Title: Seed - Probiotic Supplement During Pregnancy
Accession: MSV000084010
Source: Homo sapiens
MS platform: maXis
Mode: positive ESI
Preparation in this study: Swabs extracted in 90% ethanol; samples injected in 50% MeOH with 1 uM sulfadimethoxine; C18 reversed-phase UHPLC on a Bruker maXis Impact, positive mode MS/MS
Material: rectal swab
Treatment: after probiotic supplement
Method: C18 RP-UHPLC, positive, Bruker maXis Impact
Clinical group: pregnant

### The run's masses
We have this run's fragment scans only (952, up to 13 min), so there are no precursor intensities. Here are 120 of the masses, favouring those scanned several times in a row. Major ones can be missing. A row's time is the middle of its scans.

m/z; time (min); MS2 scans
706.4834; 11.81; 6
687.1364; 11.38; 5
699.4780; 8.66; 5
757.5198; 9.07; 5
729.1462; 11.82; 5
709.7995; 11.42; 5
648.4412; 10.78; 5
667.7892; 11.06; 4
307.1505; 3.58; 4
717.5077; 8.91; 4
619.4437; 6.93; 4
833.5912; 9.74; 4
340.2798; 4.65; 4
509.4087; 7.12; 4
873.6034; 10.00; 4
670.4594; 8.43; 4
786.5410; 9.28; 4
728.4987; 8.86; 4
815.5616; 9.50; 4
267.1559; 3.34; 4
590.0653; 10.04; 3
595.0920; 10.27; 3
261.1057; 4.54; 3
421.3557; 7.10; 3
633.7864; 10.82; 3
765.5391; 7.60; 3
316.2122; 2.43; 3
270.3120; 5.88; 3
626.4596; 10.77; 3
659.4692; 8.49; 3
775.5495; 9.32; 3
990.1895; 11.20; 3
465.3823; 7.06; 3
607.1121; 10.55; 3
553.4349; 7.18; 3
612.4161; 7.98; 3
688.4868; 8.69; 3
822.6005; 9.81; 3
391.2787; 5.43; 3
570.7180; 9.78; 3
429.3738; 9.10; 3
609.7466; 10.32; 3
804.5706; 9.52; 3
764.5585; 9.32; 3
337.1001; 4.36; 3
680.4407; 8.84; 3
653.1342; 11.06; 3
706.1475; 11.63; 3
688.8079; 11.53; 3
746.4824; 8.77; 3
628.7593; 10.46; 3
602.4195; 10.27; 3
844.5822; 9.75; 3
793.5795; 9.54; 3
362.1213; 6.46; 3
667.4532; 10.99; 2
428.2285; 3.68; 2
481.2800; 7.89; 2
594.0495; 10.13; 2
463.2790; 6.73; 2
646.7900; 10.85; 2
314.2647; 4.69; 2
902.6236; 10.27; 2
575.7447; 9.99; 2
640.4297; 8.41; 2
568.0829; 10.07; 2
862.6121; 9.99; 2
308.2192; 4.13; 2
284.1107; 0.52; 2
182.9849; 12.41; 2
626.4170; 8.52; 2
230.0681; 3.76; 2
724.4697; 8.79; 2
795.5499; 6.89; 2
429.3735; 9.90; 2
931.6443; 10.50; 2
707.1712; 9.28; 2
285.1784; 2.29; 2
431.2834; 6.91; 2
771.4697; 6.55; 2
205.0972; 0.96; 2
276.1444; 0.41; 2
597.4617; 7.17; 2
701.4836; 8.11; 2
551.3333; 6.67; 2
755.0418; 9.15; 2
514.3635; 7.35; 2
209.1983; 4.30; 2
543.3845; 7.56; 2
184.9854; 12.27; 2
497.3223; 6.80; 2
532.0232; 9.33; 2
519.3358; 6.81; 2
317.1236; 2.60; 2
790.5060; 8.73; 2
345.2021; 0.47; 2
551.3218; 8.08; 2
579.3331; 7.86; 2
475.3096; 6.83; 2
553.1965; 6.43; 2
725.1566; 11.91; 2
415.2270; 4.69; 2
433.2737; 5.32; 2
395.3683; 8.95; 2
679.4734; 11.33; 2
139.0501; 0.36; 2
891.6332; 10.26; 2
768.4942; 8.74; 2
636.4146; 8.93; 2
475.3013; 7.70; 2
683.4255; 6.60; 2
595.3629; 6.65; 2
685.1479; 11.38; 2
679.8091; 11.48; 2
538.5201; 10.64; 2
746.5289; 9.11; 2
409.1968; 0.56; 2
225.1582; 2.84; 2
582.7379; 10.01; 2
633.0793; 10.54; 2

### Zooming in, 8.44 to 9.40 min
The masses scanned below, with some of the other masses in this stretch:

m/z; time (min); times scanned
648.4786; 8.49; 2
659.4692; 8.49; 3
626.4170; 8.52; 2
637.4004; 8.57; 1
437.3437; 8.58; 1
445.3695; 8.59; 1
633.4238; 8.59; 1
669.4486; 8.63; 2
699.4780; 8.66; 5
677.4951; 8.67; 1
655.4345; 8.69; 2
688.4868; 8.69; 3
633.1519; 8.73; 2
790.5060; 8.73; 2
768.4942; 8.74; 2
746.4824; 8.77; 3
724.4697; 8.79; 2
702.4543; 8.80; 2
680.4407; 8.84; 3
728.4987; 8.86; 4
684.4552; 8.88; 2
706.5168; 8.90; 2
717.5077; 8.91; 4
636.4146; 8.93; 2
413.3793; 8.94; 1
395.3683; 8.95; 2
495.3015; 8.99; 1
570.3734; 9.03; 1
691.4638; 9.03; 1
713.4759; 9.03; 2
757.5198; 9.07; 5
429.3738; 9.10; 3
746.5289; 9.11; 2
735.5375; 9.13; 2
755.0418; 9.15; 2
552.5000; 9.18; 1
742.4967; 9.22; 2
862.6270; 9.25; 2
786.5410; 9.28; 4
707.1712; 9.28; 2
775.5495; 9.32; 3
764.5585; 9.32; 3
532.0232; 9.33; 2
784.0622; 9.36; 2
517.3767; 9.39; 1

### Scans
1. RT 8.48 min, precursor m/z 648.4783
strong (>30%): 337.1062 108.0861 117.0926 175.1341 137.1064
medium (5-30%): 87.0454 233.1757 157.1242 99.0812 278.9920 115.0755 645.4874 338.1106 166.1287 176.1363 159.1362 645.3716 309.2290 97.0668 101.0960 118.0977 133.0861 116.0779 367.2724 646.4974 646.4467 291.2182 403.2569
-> Fragments with one fitting formula: 157.1242 C9H17O2+, 87.0454 C4H7O2+. No confident formula. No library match.

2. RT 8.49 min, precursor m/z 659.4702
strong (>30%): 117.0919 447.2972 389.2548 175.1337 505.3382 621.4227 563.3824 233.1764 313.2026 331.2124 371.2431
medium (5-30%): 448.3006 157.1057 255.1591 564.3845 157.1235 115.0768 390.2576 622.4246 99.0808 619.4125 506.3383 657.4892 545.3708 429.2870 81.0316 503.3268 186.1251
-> Tentative formulas, best first: C36H67O10+ 0.14. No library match.

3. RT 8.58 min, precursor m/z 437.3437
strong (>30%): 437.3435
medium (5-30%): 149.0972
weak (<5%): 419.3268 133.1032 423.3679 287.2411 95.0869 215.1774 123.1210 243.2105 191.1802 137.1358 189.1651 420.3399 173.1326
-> Best ion formula, uncertain: C30H45O2+. Estimated probability 0.75.
Peaks:
437.3435: C30H45O2+ (precursor)
419.3268: C30H43O+
243.2105: C18H27+
215.1774: C16H23+
191.1802: C14H23+
189.1651: C14H21+
173.1326: C13H17+
149.0972: C10H13O+
95.0869: C7H11+

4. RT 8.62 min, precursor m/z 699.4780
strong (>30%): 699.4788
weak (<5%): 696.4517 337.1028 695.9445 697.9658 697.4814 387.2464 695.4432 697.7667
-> Best ion formula, uncertain: C40H68NaO8+. A better scan would help confirm this.

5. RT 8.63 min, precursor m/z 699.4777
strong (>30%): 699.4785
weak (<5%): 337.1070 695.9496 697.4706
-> Best ion formula, uncertain: C40H68NaO8+. A better scan would help confirm this.

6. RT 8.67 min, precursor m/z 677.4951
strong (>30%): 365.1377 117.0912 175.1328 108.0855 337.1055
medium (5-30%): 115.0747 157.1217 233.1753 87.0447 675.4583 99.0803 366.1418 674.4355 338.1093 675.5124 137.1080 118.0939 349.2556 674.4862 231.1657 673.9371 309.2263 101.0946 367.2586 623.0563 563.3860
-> Fragments with one fitting formula: 137.1080 C8H13N2+, 87.0447 C4H7O2+. No confident formula. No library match.

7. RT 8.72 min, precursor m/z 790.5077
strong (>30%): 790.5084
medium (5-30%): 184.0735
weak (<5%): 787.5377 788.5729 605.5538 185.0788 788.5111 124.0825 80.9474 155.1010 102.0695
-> A weak lead: PS 38:6, C44H74NO10P, [M+H-H2O]+.

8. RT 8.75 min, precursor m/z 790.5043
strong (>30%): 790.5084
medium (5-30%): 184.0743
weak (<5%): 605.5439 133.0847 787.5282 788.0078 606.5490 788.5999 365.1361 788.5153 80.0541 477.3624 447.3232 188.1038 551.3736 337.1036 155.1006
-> Best ion formula, uncertain: C44H73NO9P+. Estimated probability 0.51.

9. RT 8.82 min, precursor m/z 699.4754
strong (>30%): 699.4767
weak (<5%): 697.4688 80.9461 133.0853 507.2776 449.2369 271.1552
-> Best ion formula, uncertain: C40H68NaO8+. A better scan would help confirm this.

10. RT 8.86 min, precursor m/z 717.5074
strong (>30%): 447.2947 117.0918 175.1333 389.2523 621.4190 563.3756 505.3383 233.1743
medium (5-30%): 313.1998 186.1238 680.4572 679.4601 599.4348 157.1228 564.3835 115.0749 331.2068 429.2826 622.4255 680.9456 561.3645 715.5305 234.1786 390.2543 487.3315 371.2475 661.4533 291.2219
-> Tentative formulas, best first: C39H74O9P+ 0.36. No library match.

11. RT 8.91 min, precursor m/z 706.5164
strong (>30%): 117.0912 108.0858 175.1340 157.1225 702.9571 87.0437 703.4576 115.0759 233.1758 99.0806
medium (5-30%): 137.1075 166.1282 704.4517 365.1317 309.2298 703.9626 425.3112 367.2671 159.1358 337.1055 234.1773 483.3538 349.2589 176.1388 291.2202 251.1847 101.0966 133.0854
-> Fragments with one fitting formula: 87.0437 C4H7O2+. No confident formula. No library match.

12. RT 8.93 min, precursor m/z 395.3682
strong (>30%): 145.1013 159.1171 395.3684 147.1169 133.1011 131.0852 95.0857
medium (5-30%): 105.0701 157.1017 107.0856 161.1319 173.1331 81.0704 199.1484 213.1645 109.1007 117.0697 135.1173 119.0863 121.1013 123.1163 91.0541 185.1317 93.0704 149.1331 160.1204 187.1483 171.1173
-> Best ion formula, uncertain: C29H47+. Estimated probability 0.88. Likely class: Steroids and steroid derivatives.
Peaks:
395.3684: C29H47+ (precursor)
213.1645: C16H21+
199.1484: C15H19+
187.1483: C14H19+
185.1317: C14H17+
173.1331: C13H17+
171.1173: C13H15+
161.1319: C12H17+
159.1171: C12H15+
157.1017: C12H13+
149.1331: C11H17+
147.1169: C11H15+
145.1013: C11H13+
135.1173: C10H15+
133.1011: C10H13+
131.0852: C10H11+
123.1163: C9H15+
121.1013: C9H13+
119.0863: C9H11+
117.0697: C9H9+
109.1007: C8H13+
107.0856: C8H11+
105.0701: C8H9+
95.0857: C7H11+
93.0704: C7H9+
91.0541: C7H7+
81.0704: C6H9+
Chance of each structure:
0.19 Ikshusterol, CCC(CCC(C)C1CCC2C3C(O)C=C4CC(O)CCC4(C)C3CCC12C)C(C)C as [M+H-2H2O]+
0.04 Stigmast-4-ene-3,6-diol, CCC(CCC(C)C1CCC2C3CC(O)C4=CC(O)CCC4(C)C3CCC12C)C(C)C as [M+H-2H2O]+
0.04 CCC(CCC(C)C1CCC2C3C=CC4=CC=CCC4(C)C3CCC12C)C(C)C as [M+H]+
0.73 not listed

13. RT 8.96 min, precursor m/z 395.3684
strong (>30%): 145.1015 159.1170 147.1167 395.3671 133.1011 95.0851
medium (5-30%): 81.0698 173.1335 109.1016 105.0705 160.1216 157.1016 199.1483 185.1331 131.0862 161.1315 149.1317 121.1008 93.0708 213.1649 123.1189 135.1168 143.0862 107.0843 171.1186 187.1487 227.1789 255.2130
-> Ion C29H47+, likely [M+H-2H2O]+ of C29H50O2; structure open. Estimated probability 0.89. Likely class: Steroids and steroid derivatives.
Peaks:
395.3671: C29H47+ (precursor)
255.2130: C19H27+
227.1789: C17H23+
213.1649: C16H21+
199.1483: C15H19+
187.1487: C14H19+
185.1331: C14H17+
173.1335: C13H17+
171.1186: C13H15+
161.1315: C12H17+
159.1170: C12H15+
157.1016: C12H13+
149.1317: C11H17+
147.1167: C11H15+
145.1015: C11H13+
143.0862: C11H11+
135.1168: C10H15+
133.1011: C10H13+
131.0862: C10H11+
121.1008: C9H13+
109.1016: C8H13+
107.0843: C8H11+
105.0705: C8H9+
95.0851: C7H11+
93.0708: C7H9+
81.0698: C6H9+

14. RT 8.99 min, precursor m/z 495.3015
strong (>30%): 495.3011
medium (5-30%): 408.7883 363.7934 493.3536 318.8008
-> The ion is C29H45NaO3P+. This ion alone may not settle the call.

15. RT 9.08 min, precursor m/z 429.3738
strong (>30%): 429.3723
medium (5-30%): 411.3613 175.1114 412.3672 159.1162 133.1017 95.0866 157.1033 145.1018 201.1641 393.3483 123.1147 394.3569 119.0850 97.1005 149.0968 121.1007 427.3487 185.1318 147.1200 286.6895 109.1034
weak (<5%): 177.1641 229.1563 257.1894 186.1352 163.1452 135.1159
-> Ion C29H49O2+, likely [M+H]+ of C29H48O2; structure open. Estimated probability 0.84.
Peaks:
429.3723: C29H49O2+ (precursor)
411.3613: C29H47O+
393.3483: C29H45+
257.1894: C18H25O+
229.1563: C16H21O+
201.1641: C15H21+
185.1318: C14H17+
177.1641: C13H21+
175.1114: C12H15O+
159.1162: C12H15+
149.0968: C10H13O+
145.1018: C11H13+
135.1159: C10H15+
133.1017: C10H13+
121.1007: C9H13+
119.0850: C9H11+
97.1005: C7H13+
95.0866: C7H11+
Chance of each structure for C29H48O2 [M+H]+:
0.34 CCC(CCC(C)C1CCC2C3C(=O)C=C4CC(O)CCC4(C)C3CCC12C)C(C)C
0.07 CCC(CCC(C)C1CCC2C3C(C=O)=C4CC(O)CCC4(C)C3CCC12C)C(C)C
0.05 Stigmastane-3,6-dione, CCC(CCC(C)C1CCC2C3CC(=O)C4CC(=O)CCC4(C)C3CCC12C)C(C)C
0.54 not listed

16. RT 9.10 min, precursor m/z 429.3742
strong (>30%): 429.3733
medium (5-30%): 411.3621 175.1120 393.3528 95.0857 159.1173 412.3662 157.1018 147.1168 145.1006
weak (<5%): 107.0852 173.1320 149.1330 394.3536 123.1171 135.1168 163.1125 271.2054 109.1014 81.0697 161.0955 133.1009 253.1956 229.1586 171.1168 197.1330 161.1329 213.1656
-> [M+H]+ of C29H48O2; a weak lead is CCC(CCC(C)C1CCC2C3C(=O)C=C4CC(O)CCC4(C)C3CCC12C)C(C)C or something close to it. Estimated probability 0.51.
Peaks:
429.3733: C29H49O2+ (precursor)
411.3621: C29H47O+
393.3528: C29H45+
271.2054: C19H27O+
229.1586: C16H21O+
213.1656: C16H21+
197.1330: C15H17+
175.1120: C12H15O+
173.1320: C13H17+
171.1168: C13H15+
163.1125: C11H15O+
161.1329: C12H17+
161.0955: C11H13O+
159.1173: C12H15+
157.1018: C12H13+
149.1330: C11H17+
147.1168: C11H15+
145.1006: C11H13+
135.1168: C10H15+
133.1009: C10H13+
123.1171: C9H15+
109.1014: C8H13+
107.0852: C8H11+
95.0857: C7H11+
81.0697: C6H9+
Chance of each structure for C29H48O2 [M+H]+:
0.35 CCC(CCC(C)C1CCC2C3C(=O)C=C4CC(O)CCC4(C)C3CCC12C)C(C)C
0.07 CCC(CCC(C)C1CCC2C3C(C=O)=C4CC(O)CCC4(C)C3CCC12C)C(C)C
0.05 Stigmastane-3,6-dione, CCC(CCC(C)C1CCC2C3CC(=O)C4CC(=O)CCC4(C)C3CCC12C)C(C)C
0.53 not listed

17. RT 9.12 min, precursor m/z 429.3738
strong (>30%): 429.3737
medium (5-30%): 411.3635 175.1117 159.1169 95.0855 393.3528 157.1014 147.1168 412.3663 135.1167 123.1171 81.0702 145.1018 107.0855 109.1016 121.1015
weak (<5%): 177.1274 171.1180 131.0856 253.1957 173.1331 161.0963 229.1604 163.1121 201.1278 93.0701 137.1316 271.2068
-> [M+H]+ of C29H48O2; a weak lead is CCC(CCC(C)C1CCC2C3C(=O)C=C4CC(O)CCC4(C)C3CCC12C)C(C)C or something close to it. Estimated probability 0.51.
Peaks:
429.3737: C29H49O2+ (precursor)
411.3635: C29H47O+
393.3528: C29H45+
271.2068: C19H27O+
229.1604: C16H21O+
201.1278: C14H17O+
177.1274: C12H17O+
175.1117: C12H15O+
173.1331: C13H17+
171.1180: C13H15+
163.1121: C11H15O+
161.0963: C11H13O+
159.1169: C12H15+
157.1014: C12H13+
147.1168: C11H15+
145.1018: C11H13+
137.1316: C10H17+
135.1167: C10H15+
131.0856: C10H11+
123.1171: C9H15+
121.1015: C9H13+
109.1016: C8H13+
107.0855: C8H11+
95.0855: C7H11+
93.0701: C7H9+
81.0702: C6H9+
Chance of each structure for C29H48O2 [M+H]+:
0.24 CCC(CCC(C)C1CCC2C3C(=O)C=C4CC(O)CCC4(C)C3CCC12C)C(C)C
0.10 6alpha-hydroxystigmast-4-en-3-one, CCC(CCC(C)C1CCC2C3CC(O)C4=CC(=O)CCC4(C)C3CCC12C)C(C)C
0.05 CCC(CCC(C)C1CCC2C3C(C=O)=C4CC(O)CCC4(C)C3CCC12C)C(C)C
0.61 not listed

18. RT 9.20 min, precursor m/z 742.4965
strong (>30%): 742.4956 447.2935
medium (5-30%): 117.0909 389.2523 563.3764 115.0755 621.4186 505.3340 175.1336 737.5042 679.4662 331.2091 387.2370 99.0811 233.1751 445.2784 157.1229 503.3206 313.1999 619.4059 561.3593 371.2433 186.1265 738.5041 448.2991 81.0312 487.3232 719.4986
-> Tentative formulas, best first: C40H73NO9P+ 0.08. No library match.

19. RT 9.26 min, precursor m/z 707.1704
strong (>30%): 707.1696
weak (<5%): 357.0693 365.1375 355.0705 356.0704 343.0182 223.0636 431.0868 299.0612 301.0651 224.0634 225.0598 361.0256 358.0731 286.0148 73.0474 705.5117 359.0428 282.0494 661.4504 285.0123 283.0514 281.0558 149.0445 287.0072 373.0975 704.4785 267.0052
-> Likely siloxane background ion. A better scan would help confirm this. Estimated probability 0.93.

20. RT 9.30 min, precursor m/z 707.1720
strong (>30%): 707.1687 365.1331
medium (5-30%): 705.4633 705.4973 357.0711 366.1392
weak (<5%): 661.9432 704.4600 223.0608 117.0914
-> Likely siloxane background ion. A better scan would help confirm this. Estimated probability 0.93.

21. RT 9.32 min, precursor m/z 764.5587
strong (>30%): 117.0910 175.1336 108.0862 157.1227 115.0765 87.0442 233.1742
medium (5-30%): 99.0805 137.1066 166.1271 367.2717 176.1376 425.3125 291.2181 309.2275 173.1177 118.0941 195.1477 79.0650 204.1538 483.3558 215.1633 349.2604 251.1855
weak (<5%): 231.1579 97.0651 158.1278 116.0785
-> Best ion formula, uncertain: C44H79NO7P+. A better scan would help confirm this. Estimated probability 0.65.
Peaks:
233.1742: C12H25O4+
231.1579: C12H23O4+
215.1633: C12H23O3+
175.1336: C9H19O3+
173.1177: C9H17O3+
157.1227: C9H17O2+
117.0910: C6H13O2+
115.0765: C6H11O2+
99.0805: C6H11O+
97.0651: C6H9O+
87.0442: C4H7O2+

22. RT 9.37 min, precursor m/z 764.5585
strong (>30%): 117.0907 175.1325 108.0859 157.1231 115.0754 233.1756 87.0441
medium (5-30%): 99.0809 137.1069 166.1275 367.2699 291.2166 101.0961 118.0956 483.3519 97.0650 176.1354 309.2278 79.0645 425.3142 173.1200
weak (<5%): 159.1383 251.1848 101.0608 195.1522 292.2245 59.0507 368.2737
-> Best ion formula, uncertain: C44H79NO7P+. A better scan would help confirm this. Estimated probability 0.71.
Peaks:
483.3519: C31H47O4+
233.1756: C12H25O4+
175.1325: C9H19O3+
159.1383: C9H19O2+
157.1231: C9H17O2+
117.0907: C6H13O2+
115.0754: C6H11O2+
101.0961: C6H13O+
101.0608: C5H9O2+
99.0809: C6H11O+
97.0650: C6H9O+
87.0441: C4H7O2+

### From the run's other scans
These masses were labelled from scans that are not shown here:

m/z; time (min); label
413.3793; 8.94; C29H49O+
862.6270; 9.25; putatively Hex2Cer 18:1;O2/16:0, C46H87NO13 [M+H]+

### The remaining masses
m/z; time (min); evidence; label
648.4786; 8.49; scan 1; unknown
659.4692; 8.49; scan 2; unknown
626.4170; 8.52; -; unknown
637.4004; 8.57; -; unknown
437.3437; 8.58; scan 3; tentatively C30H45O2+
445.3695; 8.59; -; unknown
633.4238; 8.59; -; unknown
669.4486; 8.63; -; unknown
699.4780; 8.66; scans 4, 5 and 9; tentatively C40H68NaO8+
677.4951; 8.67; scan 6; unknown
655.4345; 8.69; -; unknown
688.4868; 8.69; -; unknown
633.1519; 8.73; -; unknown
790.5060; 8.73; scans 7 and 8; tentatively PS 38:6, C44H74NO10P [M+H-H2O]+, though it lies in a PEG-type series
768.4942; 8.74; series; likely an ethoxylated polymer, one of a series 44.026 Da apart in neutral mass
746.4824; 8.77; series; likely an ethoxylated polymer, one of a series 44.026 Da apart in neutral mass
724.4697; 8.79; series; likely an ethoxylated polymer, one of a series 44.026 Da apart in neutral mass
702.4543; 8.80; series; likely an ethoxylated polymer, one of a series 44.026 Da apart in neutral mass
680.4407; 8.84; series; likely an ethoxylated polymer, one of a series 44.026 Da apart in neutral mass
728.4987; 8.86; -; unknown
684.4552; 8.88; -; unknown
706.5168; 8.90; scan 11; unknown
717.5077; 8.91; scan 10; unknown
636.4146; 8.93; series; likely an ethoxylated polymer, one of a series 44.026 Da apart in neutral mass
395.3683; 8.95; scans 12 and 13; probably C29H50O2 [M+H-2H2O]+
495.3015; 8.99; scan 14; probably C29H45NaO3P+
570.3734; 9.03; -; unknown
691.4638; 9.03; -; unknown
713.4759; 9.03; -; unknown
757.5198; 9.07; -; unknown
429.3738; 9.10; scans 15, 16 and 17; tentatively CCC(CCC(C)C1CCC2C3C(=O)C=C4CC(O)CCC4(C)C3CCC12C)C(C)C or an isomer, C29H48O2 [M+H]+
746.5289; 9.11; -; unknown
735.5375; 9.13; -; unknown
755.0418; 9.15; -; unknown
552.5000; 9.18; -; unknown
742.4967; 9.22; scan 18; unknown
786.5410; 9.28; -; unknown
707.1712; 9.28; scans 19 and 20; probably a siloxane background ion
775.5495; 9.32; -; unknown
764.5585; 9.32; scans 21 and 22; tentatively C44H79NO7P+
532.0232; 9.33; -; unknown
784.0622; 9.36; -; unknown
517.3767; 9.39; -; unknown